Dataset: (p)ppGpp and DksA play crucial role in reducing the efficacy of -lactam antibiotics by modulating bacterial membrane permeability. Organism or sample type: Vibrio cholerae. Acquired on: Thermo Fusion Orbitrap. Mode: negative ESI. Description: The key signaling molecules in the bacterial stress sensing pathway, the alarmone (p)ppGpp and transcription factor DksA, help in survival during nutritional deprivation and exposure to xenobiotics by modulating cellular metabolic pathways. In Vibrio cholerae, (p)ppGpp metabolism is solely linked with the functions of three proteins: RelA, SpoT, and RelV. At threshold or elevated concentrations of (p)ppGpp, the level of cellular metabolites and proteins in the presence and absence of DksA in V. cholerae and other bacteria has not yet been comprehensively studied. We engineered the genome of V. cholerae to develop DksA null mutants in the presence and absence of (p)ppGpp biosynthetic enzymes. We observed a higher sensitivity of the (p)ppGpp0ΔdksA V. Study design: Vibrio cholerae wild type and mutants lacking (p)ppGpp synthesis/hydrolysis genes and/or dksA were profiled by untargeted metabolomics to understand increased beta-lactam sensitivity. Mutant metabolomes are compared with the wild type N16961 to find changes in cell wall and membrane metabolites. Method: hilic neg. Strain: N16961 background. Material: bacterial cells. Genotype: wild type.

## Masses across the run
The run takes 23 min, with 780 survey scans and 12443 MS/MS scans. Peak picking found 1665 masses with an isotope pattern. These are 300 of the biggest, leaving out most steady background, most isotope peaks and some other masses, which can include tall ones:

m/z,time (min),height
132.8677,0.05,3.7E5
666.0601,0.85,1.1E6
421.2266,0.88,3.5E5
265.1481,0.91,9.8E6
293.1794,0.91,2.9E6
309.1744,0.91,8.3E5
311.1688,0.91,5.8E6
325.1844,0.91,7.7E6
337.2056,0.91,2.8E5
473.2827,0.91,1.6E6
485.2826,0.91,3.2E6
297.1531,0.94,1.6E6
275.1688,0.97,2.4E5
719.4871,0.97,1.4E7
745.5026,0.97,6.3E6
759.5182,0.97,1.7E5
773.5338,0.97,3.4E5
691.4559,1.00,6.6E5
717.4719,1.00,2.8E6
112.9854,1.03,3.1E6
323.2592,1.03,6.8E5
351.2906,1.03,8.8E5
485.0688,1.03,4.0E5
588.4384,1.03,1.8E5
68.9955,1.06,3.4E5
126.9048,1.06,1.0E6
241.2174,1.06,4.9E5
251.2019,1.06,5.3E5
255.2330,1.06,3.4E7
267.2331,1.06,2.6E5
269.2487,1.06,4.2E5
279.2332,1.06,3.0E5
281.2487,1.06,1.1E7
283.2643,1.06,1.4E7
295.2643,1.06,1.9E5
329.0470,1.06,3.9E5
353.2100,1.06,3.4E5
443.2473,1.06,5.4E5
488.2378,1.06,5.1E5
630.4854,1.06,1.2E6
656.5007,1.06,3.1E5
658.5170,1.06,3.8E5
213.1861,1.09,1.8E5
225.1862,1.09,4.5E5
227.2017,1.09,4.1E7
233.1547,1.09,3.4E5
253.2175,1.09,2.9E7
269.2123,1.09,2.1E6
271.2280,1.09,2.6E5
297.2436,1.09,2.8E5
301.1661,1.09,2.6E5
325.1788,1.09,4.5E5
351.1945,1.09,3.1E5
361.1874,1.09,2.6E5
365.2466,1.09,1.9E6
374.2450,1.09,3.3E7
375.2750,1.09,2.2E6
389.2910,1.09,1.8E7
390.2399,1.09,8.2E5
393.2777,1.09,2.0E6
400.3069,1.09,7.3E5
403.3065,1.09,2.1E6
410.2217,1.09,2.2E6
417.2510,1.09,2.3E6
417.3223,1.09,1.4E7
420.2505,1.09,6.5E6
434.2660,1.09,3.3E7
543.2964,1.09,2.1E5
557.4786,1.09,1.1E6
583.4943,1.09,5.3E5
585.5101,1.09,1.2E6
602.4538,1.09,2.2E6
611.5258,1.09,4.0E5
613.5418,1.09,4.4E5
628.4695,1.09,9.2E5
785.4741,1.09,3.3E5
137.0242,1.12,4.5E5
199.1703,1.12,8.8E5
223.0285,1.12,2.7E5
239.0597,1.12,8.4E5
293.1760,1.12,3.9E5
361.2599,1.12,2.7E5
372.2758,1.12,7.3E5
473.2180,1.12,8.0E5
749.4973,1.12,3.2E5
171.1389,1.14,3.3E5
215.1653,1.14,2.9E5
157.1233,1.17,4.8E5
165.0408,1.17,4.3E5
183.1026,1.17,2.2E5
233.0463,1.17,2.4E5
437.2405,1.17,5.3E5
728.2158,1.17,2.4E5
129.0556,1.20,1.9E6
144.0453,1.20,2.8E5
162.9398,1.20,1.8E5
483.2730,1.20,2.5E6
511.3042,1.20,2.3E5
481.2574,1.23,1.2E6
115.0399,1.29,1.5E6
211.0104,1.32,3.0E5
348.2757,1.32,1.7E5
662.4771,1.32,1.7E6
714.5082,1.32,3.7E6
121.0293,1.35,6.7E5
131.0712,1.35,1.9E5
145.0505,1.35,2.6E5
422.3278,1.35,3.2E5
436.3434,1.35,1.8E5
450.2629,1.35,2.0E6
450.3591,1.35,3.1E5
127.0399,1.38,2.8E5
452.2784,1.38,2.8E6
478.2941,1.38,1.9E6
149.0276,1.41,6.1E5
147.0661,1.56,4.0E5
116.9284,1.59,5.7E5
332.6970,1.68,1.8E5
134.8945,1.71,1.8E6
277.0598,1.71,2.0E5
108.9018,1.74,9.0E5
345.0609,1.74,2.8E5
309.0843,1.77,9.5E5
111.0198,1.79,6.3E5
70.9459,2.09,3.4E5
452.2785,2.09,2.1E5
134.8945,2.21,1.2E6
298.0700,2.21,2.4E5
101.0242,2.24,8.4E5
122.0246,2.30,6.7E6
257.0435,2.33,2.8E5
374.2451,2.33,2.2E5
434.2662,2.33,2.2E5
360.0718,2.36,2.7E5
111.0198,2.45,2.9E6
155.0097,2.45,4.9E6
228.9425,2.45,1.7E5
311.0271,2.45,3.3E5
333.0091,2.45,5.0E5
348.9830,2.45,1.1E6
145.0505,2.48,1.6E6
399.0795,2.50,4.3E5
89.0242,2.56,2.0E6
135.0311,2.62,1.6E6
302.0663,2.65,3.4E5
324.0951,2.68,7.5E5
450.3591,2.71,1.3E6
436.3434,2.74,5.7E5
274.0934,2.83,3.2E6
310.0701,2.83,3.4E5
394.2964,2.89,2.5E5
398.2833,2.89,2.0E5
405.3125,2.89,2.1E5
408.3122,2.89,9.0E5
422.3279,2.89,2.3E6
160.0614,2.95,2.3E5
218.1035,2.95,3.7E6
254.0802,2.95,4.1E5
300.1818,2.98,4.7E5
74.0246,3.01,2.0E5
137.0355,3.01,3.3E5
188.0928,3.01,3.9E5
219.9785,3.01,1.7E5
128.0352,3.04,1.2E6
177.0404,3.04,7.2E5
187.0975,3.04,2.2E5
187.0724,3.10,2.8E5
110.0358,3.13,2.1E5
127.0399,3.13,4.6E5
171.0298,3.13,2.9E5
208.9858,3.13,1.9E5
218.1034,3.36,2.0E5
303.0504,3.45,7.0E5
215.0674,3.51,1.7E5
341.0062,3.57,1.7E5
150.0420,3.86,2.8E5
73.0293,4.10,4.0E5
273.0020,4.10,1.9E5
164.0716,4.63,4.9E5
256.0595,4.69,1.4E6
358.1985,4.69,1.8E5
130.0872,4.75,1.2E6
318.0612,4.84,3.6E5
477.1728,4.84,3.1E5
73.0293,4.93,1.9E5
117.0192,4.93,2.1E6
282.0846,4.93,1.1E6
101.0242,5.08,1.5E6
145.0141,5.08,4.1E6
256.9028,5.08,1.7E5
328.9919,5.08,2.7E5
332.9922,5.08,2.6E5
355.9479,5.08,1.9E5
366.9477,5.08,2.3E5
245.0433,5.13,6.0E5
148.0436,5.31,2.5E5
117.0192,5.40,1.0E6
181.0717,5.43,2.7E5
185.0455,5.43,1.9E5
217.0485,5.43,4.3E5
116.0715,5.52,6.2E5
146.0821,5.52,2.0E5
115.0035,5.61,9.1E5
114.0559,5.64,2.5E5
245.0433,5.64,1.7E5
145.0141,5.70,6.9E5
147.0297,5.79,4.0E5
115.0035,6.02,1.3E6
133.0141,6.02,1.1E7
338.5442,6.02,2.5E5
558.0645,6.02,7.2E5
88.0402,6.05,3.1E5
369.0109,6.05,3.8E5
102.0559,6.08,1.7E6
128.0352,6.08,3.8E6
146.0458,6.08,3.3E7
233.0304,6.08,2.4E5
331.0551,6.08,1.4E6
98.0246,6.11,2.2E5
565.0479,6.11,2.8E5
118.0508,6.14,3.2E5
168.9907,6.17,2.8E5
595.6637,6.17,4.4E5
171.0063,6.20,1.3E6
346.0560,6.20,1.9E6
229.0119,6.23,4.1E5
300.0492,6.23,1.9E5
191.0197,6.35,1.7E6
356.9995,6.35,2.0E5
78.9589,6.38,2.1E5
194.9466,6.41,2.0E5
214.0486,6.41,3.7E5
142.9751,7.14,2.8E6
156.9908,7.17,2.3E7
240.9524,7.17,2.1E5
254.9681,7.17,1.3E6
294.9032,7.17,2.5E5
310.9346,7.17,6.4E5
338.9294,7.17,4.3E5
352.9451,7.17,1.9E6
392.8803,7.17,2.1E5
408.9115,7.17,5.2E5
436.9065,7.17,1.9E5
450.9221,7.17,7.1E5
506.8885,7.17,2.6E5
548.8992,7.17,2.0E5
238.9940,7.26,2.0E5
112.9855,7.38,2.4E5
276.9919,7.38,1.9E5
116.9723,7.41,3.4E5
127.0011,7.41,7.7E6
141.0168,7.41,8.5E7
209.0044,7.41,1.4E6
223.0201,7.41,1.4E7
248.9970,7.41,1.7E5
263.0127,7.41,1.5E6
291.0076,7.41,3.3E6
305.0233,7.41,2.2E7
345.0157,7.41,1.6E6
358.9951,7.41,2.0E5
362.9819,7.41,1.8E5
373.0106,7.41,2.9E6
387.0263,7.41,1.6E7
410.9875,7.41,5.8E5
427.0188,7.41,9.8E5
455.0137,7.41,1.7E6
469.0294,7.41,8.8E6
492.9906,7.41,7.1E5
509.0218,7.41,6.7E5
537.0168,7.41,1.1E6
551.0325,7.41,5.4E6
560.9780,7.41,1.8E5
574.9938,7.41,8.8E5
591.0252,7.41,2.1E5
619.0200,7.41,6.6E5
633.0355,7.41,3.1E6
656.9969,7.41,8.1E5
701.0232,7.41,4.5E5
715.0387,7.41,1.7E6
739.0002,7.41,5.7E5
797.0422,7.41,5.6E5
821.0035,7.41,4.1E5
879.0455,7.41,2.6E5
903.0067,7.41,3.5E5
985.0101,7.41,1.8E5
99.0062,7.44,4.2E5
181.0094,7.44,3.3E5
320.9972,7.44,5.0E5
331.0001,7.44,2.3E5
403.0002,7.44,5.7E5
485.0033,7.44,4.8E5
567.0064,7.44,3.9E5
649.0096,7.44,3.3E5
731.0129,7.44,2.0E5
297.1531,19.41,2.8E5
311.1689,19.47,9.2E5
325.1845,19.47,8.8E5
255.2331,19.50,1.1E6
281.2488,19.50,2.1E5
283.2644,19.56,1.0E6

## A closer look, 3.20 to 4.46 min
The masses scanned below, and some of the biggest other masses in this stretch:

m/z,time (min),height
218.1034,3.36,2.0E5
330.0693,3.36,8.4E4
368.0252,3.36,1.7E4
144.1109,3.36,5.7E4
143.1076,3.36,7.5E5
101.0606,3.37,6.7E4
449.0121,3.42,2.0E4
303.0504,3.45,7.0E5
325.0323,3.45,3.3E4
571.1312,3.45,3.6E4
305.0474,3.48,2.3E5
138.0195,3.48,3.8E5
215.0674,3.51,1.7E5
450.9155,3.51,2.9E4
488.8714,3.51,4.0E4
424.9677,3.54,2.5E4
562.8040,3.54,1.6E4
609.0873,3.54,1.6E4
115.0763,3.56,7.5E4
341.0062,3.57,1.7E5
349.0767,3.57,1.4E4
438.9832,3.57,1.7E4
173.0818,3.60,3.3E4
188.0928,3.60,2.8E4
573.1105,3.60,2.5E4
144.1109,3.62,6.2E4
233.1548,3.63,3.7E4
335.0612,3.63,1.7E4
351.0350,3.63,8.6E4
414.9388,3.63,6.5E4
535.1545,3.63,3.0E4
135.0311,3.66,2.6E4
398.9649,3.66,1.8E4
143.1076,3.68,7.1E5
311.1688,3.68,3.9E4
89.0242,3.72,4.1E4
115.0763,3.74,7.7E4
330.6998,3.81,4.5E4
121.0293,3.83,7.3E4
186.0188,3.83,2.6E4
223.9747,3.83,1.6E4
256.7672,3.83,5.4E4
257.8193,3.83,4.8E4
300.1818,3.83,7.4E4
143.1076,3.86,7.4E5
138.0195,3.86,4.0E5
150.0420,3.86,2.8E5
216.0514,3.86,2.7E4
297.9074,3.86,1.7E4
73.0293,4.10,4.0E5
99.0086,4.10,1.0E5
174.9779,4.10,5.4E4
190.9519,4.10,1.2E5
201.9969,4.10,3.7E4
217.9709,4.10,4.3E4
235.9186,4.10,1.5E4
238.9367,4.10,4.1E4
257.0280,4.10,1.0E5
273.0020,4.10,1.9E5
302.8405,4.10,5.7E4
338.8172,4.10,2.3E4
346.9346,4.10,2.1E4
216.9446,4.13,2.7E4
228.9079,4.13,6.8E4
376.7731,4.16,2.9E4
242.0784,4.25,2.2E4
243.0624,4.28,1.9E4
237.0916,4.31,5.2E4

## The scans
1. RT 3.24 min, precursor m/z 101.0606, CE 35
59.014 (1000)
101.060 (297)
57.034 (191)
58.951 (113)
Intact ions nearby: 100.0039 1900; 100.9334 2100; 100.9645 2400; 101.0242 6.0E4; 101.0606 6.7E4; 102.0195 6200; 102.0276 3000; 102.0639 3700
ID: Best ion formula, uncertain: C5H9O2-.
Peak formulas, by exact mass:
57.034 C3H5O- loss of C2H4O
59.014 C2H3O2- loss of C3H6
101.060 precursor

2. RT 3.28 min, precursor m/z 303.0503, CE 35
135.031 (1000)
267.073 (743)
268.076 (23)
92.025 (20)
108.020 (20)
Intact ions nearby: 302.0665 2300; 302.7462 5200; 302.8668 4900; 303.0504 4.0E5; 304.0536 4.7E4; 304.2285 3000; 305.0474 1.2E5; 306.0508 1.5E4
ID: [M+Cl]- of C10H12N4O5, probably Inosine, O=c1nc[nH]c2c1ncn2C1OC(CO)C(O)C1O.
Ranked candidates for C10H12N4O5 [M+Cl]-:
Inosine, O=c1nc[nH]c2c1ncn2C1OC(CO)C(O)C1O 0.78
other 0.22
Peak formulas, by exact mass:
135.031 C5H3N4O-
267.073 C10H11N4O5- loss of HCl

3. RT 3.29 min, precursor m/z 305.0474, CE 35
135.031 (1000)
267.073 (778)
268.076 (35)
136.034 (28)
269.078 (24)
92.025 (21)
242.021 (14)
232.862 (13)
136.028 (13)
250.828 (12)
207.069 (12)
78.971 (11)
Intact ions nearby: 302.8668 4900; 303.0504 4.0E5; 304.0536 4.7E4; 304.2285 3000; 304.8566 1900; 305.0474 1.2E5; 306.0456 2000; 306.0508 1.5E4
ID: Likely formula C10H13ClN4O5 ([M-H]-, ion C10H12ClN4O5-). What was isolated is the M+2 isotope of that ion.

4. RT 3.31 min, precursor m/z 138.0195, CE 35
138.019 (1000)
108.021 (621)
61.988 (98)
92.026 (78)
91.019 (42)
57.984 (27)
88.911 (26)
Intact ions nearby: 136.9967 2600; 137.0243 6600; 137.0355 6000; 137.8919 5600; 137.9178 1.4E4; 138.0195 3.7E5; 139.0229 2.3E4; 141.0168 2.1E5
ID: Ion formula C6H4NO3-; adduct and structure open.

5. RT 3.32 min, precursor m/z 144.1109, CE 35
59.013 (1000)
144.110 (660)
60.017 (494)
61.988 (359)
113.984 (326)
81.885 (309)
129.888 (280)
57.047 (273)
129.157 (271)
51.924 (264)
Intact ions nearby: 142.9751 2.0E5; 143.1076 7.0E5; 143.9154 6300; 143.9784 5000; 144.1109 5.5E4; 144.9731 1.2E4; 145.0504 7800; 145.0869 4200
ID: Best ion formula, uncertain: C8H15O2-. What was isolated is the M+1 isotope of that ion.

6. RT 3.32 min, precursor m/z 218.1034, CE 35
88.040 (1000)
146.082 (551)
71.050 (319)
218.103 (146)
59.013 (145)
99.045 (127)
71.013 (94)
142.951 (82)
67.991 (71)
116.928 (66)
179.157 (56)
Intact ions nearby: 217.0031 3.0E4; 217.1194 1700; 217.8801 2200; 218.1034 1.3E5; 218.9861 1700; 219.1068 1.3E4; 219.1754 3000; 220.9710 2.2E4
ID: pantothenic acid, C9H17NO5, [M-H]-, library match (level 2). SMILES CC(C)(CO)C(O)C(=O)NCCC(=O)O. (Organic oxygen compounds > Organooxygen compounds).
Peak formulas, by exact mass:
59.013 C2H3O2- acetate or sugar cross-ring ion
71.013 C3H3O2-
71.050 C4H7O-
88.040 C3H6NO2-
99.045 C5H7O2-
146.082 C6H12NO3- loss of C3H4O2
218.103 precursor

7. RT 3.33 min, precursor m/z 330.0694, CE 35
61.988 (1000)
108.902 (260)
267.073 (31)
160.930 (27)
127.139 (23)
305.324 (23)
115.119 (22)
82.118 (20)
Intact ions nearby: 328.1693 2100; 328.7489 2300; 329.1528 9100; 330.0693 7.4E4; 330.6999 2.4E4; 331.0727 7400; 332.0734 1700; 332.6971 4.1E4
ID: Elutes with scan 2, and together they fit one molecule, C10H12N4O5, as [M+Cl]- there and [M+NO3]- here. From this scan alone: No confident formula. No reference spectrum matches.

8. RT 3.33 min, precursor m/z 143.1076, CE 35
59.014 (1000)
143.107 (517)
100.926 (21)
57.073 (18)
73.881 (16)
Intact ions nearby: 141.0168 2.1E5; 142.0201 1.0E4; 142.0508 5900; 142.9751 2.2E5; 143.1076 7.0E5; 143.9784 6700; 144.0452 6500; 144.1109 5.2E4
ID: Likely formula C8H16O2 ([M-H]-, ion C8H15O2-).
Ranked candidates for C8H16O2 [M-H]-:
Hexyl acetate, CCCCCCOC(C)=O 0.25
other 0.75
Peak formulas, by exact mass:
59.014 C2H3O2- loss of C6H12
143.107 precursor

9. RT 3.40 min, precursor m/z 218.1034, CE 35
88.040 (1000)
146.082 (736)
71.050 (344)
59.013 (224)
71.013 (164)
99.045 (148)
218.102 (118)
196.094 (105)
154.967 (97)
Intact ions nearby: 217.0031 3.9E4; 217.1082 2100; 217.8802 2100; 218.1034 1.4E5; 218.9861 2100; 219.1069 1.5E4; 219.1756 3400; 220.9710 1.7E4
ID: C9H17NO5, seen as [M-H]-. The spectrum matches pantothenic acid, CC(C)(CO)C(O)C(=O)NCCC(=O)O (MSI level 2).
Peak formulas, by exact mass:
59.013 C2H3O2- acetate or sugar cross-ring ion
71.013 C3H3O2-
71.050 C4H7O-
88.040 C3H6NO2-
99.045 C5H7O2-
146.082 C6H12NO3- loss of C3H4O2
218.102 precursor

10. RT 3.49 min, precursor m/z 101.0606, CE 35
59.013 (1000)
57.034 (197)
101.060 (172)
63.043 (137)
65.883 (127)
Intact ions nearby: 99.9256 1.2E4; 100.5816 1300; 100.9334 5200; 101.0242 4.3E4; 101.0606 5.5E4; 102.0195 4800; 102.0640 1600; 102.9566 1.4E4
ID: Ion formula C5H9O2-; adduct and structure open.
Peak formulas, by exact mass:
57.034 C3H5O- loss of C2H4O
59.013 C2H3O2- loss of C3H6
101.060 precursor

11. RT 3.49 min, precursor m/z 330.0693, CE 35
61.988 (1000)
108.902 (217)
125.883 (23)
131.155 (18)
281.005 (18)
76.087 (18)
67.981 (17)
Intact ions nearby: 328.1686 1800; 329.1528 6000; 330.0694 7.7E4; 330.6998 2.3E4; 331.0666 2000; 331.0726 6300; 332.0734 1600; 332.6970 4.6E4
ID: This mass peaks at the same time as that of scan 2, and together they fit one molecule, C10H12N4O5, as [M+Cl]- there and [M+NO3]- here. Without that clue: No confident formula. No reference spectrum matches.

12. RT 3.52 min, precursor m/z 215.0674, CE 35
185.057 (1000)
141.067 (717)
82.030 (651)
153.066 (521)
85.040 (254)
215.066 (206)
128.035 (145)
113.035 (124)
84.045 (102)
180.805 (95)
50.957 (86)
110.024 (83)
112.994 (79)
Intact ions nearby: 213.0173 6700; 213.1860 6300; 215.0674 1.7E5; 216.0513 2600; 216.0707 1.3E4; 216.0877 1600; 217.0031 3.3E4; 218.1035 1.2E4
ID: Tentatively O=C1CCC(C(=O)NC(CO)C(=O)O)N1 or a related isomer (C8H12N2O5, [M-H]-). Likely class: Carboxylic acids and derivatives.
Peak formulas, by exact mass:
82.030 C4H4NO-
84.045 C4H6NO-
85.040 C3H5N2O-
110.024 C5H4NO2-
113.035 C4H5N2O2-
128.035 C5H6NO3- loss of C3H5NO2
141.067 C6H9N2O2- loss of C2H2O3
153.066 C7H9N2O2- loss of CH2O3
185.057 C7H9N2O4- loss of CH2O
215.066 precursor

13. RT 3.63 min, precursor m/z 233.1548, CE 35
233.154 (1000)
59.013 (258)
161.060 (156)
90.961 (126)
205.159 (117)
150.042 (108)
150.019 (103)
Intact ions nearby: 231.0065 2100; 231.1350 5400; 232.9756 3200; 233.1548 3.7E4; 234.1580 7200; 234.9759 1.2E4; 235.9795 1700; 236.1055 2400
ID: Ion formula C15H21O2-; adduct and structure open.
Peak formulas, by exact mass:
59.013 C2H3O2-
161.060 C10H9O2- loss of C5H12
205.159 C14H21O- loss of CO
233.154 precursor

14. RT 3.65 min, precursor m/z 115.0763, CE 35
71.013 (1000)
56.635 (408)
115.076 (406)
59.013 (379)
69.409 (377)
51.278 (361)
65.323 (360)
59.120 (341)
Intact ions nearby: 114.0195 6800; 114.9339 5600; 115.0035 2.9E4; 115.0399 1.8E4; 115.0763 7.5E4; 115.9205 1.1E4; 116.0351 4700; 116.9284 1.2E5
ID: Likely formula C6H12O2 ([M-H]-, ion C6H11O2-). Some main peaks are unassigned, so the spectrum may be mixed.

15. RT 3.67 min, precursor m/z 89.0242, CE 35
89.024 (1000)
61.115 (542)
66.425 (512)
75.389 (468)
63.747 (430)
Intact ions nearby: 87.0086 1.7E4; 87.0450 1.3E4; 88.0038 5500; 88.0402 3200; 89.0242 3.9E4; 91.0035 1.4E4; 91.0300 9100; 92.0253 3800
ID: Best ion formula, uncertain: C3H5O3-. Possibly formed in the source. Some main peaks are unassigned, so the spectrum may be mixed.

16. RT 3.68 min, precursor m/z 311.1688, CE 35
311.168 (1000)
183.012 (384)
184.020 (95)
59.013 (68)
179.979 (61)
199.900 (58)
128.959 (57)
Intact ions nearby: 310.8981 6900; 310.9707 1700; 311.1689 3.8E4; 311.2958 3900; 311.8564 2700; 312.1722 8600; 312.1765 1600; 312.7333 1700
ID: Likely formula C17H28O3S ([M-H]-, ion C17H27O3S-). Likely class: Benzene and substituted derivatives.
Ranked candidates for C17H28O3S [M-H]-:
4-undecan-3-ylbenzenesulfonic acid, CCCCCCCCC(CC)c1ccc(S(=O)(=O)O)cc1 0.13
4-undecan-6-ylbenzenesulfonic acid, CCCCCC(CCCCC)c1ccc(S(=O)(=O)O)cc1 0.11
C11-LAS, CCCCCCC(CCCC)c1ccc(S(=O)(=O)O)cc1 0.07
4-undecan-2-ylbenzenesulfonic acid, CCCCCCCCCC(C)c1ccc(S(=O)(=O)O)cc1 0.07
other 0.62
Peak formulas, by exact mass:
59.013 C2H3O2-
183.012 C8H7O3S-
184.020 C8H8O3S-•
311.168 precursor

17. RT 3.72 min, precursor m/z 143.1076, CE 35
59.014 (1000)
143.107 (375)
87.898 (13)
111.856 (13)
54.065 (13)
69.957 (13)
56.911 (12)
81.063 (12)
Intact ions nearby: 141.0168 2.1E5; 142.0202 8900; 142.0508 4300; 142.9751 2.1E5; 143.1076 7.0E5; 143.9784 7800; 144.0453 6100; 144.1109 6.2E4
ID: Likely formula C8H16O2 ([M-H]-, ion C8H15O2-).
Ranked candidates for C8H16O2 [M-H]-:
Hexyl acetate, CCCCCCOC(C)=O 0.24
other 0.76
Peak formulas, by exact mass:
59.014 C2H3O2- loss of C6H12
143.107 precursor

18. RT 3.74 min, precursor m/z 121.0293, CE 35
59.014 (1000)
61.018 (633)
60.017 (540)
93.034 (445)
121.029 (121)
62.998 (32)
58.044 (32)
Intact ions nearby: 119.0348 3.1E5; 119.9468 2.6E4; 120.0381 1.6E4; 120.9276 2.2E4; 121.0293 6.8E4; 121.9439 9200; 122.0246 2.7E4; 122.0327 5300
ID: Likely formula C7H6O2 ([M-H]-, ion C7H5O2-).

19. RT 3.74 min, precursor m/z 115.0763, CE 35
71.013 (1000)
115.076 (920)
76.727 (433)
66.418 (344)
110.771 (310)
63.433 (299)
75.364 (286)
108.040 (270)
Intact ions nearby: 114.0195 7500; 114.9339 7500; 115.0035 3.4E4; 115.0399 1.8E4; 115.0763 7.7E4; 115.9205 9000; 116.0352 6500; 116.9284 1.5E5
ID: Ion formula C6H11O2-; adduct and structure open. This scan alone may not settle the call. Some main peaks are unassigned, so the spectrum may be mixed.

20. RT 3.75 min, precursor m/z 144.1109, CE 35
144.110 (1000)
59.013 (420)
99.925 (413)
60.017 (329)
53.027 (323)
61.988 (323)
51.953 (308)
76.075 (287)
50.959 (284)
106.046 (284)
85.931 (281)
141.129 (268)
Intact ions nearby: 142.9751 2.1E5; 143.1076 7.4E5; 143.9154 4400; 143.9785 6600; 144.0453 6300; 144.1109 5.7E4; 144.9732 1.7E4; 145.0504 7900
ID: Best ion formula, uncertain: C8H15O2-. What was isolated is the M+1 isotope of that ion.

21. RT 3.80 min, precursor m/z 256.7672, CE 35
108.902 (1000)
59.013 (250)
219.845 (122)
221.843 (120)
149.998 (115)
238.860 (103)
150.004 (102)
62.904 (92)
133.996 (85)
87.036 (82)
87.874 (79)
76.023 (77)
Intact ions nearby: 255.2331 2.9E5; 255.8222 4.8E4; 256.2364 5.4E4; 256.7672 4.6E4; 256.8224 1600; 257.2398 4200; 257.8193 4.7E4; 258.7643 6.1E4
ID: Reads as inorganic or metal-containing ion. The spectrum may be mixed.

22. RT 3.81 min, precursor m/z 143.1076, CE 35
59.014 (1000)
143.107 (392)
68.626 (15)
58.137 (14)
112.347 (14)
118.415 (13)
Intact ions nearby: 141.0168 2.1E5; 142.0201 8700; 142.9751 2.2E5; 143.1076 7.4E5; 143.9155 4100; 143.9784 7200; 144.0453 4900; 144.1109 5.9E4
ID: Likely formula C8H16O2 ([M-H]-, ion C8H15O2-). This scan alone may not settle the call.
Ranked candidates for C8H16O2 [M-H]-:
Hexyl acetate, CCCCCCOC(C)=O 0.22
other 0.78
Peak formulas, by exact mass:
59.014 C2H3O2- loss of C6H12
143.107 precursor

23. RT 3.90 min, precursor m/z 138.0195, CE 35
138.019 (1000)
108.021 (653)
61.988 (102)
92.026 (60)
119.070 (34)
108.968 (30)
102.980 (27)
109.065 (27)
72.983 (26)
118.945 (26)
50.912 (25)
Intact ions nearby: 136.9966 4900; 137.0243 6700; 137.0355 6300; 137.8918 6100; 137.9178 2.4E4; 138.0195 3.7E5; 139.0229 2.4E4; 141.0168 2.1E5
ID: Ion formula C6H4NO3-; adduct and structure open.

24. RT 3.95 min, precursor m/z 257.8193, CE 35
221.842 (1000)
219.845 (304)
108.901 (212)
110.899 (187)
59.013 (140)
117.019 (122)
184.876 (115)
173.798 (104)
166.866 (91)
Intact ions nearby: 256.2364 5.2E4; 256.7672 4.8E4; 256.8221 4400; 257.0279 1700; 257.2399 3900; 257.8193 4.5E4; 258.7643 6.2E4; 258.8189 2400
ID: Reads as inorganic or metal-containing ion.

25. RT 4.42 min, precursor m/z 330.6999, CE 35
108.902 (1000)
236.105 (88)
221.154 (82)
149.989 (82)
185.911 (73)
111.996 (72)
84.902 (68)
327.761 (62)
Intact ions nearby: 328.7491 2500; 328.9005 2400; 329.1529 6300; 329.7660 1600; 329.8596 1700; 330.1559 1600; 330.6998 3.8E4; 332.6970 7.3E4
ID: Reads as inorganic or metal-containing ion.

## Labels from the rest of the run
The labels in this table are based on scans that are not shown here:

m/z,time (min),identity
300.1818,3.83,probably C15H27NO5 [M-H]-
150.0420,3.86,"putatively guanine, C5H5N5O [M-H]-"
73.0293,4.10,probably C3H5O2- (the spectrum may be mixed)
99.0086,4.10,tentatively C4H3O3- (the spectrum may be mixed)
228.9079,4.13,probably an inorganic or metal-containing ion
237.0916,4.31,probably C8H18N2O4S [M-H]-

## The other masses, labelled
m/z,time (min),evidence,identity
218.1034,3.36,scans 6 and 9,"putatively pantothenic acid, C9H17NO5 [M-H]-"
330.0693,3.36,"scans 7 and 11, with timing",probably [M+NO3]- of the molecule that gives 303.0504 (likely Inosine)
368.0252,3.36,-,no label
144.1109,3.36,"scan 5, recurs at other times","perhaps an isotope peak of C8H15O2- (perhaps background, or a peak's tail)"
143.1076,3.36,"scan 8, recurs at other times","probably C8H16O2 [M-H]- (perhaps background, or a peak's tail)"
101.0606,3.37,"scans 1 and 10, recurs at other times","tentatively C5H9O2- (perhaps background, or a peak's tail)"
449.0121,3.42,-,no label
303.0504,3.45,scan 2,"likely Inosine, C10H12N4O5 [M+Cl]-"
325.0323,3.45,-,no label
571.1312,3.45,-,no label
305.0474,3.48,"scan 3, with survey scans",probably an isotope peak of 303.0504
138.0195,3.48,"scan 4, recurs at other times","probably C6H4NO3- (perhaps background, or a peak's tail)"
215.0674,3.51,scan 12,"tentatively O=C1CCC(C(=O)NC(CO)C(=O)O)N1 or an isomer, C8H12N2O5 [M-H]-"
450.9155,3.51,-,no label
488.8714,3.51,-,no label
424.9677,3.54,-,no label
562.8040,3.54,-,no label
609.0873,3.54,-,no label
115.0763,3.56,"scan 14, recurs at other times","probably C6H12O2 [M-H]- (the spectrum may be mixed) (perhaps background, or a peak's tail)"
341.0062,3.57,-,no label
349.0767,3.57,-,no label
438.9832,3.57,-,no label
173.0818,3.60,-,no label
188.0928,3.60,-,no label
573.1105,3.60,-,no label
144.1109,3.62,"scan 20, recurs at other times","perhaps an isotope peak of C8H15O2- (perhaps background, or a peak's tail)"
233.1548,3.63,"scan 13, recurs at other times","C15H21O2- (perhaps background, or a peak's tail)"
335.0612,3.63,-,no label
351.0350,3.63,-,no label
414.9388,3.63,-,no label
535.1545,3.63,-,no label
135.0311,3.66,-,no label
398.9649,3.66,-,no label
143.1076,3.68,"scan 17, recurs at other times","probably C8H16O2 [M-H]- (perhaps background, or a peak's tail)"
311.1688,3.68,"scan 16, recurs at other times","probably C17H28O3S [M-H]- (perhaps background, or a peak's tail)"
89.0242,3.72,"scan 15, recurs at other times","tentatively C3H5O3- (the spectrum may be mixed) (perhaps background, or a peak's tail)"
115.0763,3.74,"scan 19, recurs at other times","probably C6H11O2- (the spectrum may be mixed) (perhaps background, or a peak's tail)"
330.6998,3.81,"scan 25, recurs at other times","probably an inorganic or metal-containing ion (perhaps background, or a peak's tail)"
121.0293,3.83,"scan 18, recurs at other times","probably C7H6O2 [M-H]- (perhaps background, or a peak's tail)"
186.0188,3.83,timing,probably [M+Cl]- of the molecule that gives 150.0420 (putatively guanine)
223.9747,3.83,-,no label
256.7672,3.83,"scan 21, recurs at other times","probably an inorganic or metal-containing ion (perhaps background, or a peak's tail)"
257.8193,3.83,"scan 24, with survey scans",probably an isotope peak of 255.8222
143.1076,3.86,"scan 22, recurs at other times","probably C8H16O2 [M-H]- (perhaps background, or a peak's tail)"
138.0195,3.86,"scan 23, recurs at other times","probably C6H4NO3- (perhaps background, or a peak's tail)"
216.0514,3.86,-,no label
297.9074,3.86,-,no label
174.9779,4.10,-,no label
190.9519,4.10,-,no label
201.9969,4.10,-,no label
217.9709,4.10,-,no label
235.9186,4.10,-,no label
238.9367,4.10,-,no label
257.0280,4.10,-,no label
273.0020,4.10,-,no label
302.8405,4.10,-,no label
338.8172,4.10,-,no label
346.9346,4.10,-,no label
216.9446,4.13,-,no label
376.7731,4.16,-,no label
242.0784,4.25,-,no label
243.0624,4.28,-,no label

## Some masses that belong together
- At 3.45 min, 2 masses probably come from one molecule, likely Inosine (C10H12N4O5): 303.0504 [M+Cl]- and 330.0693 [M+NO3]-.
- At 3.86 min, 2 masses probably come from one molecule, putatively guanine (C5H5N5O): 150.0420 [M-H]- and 186.0188 [M+Cl]-.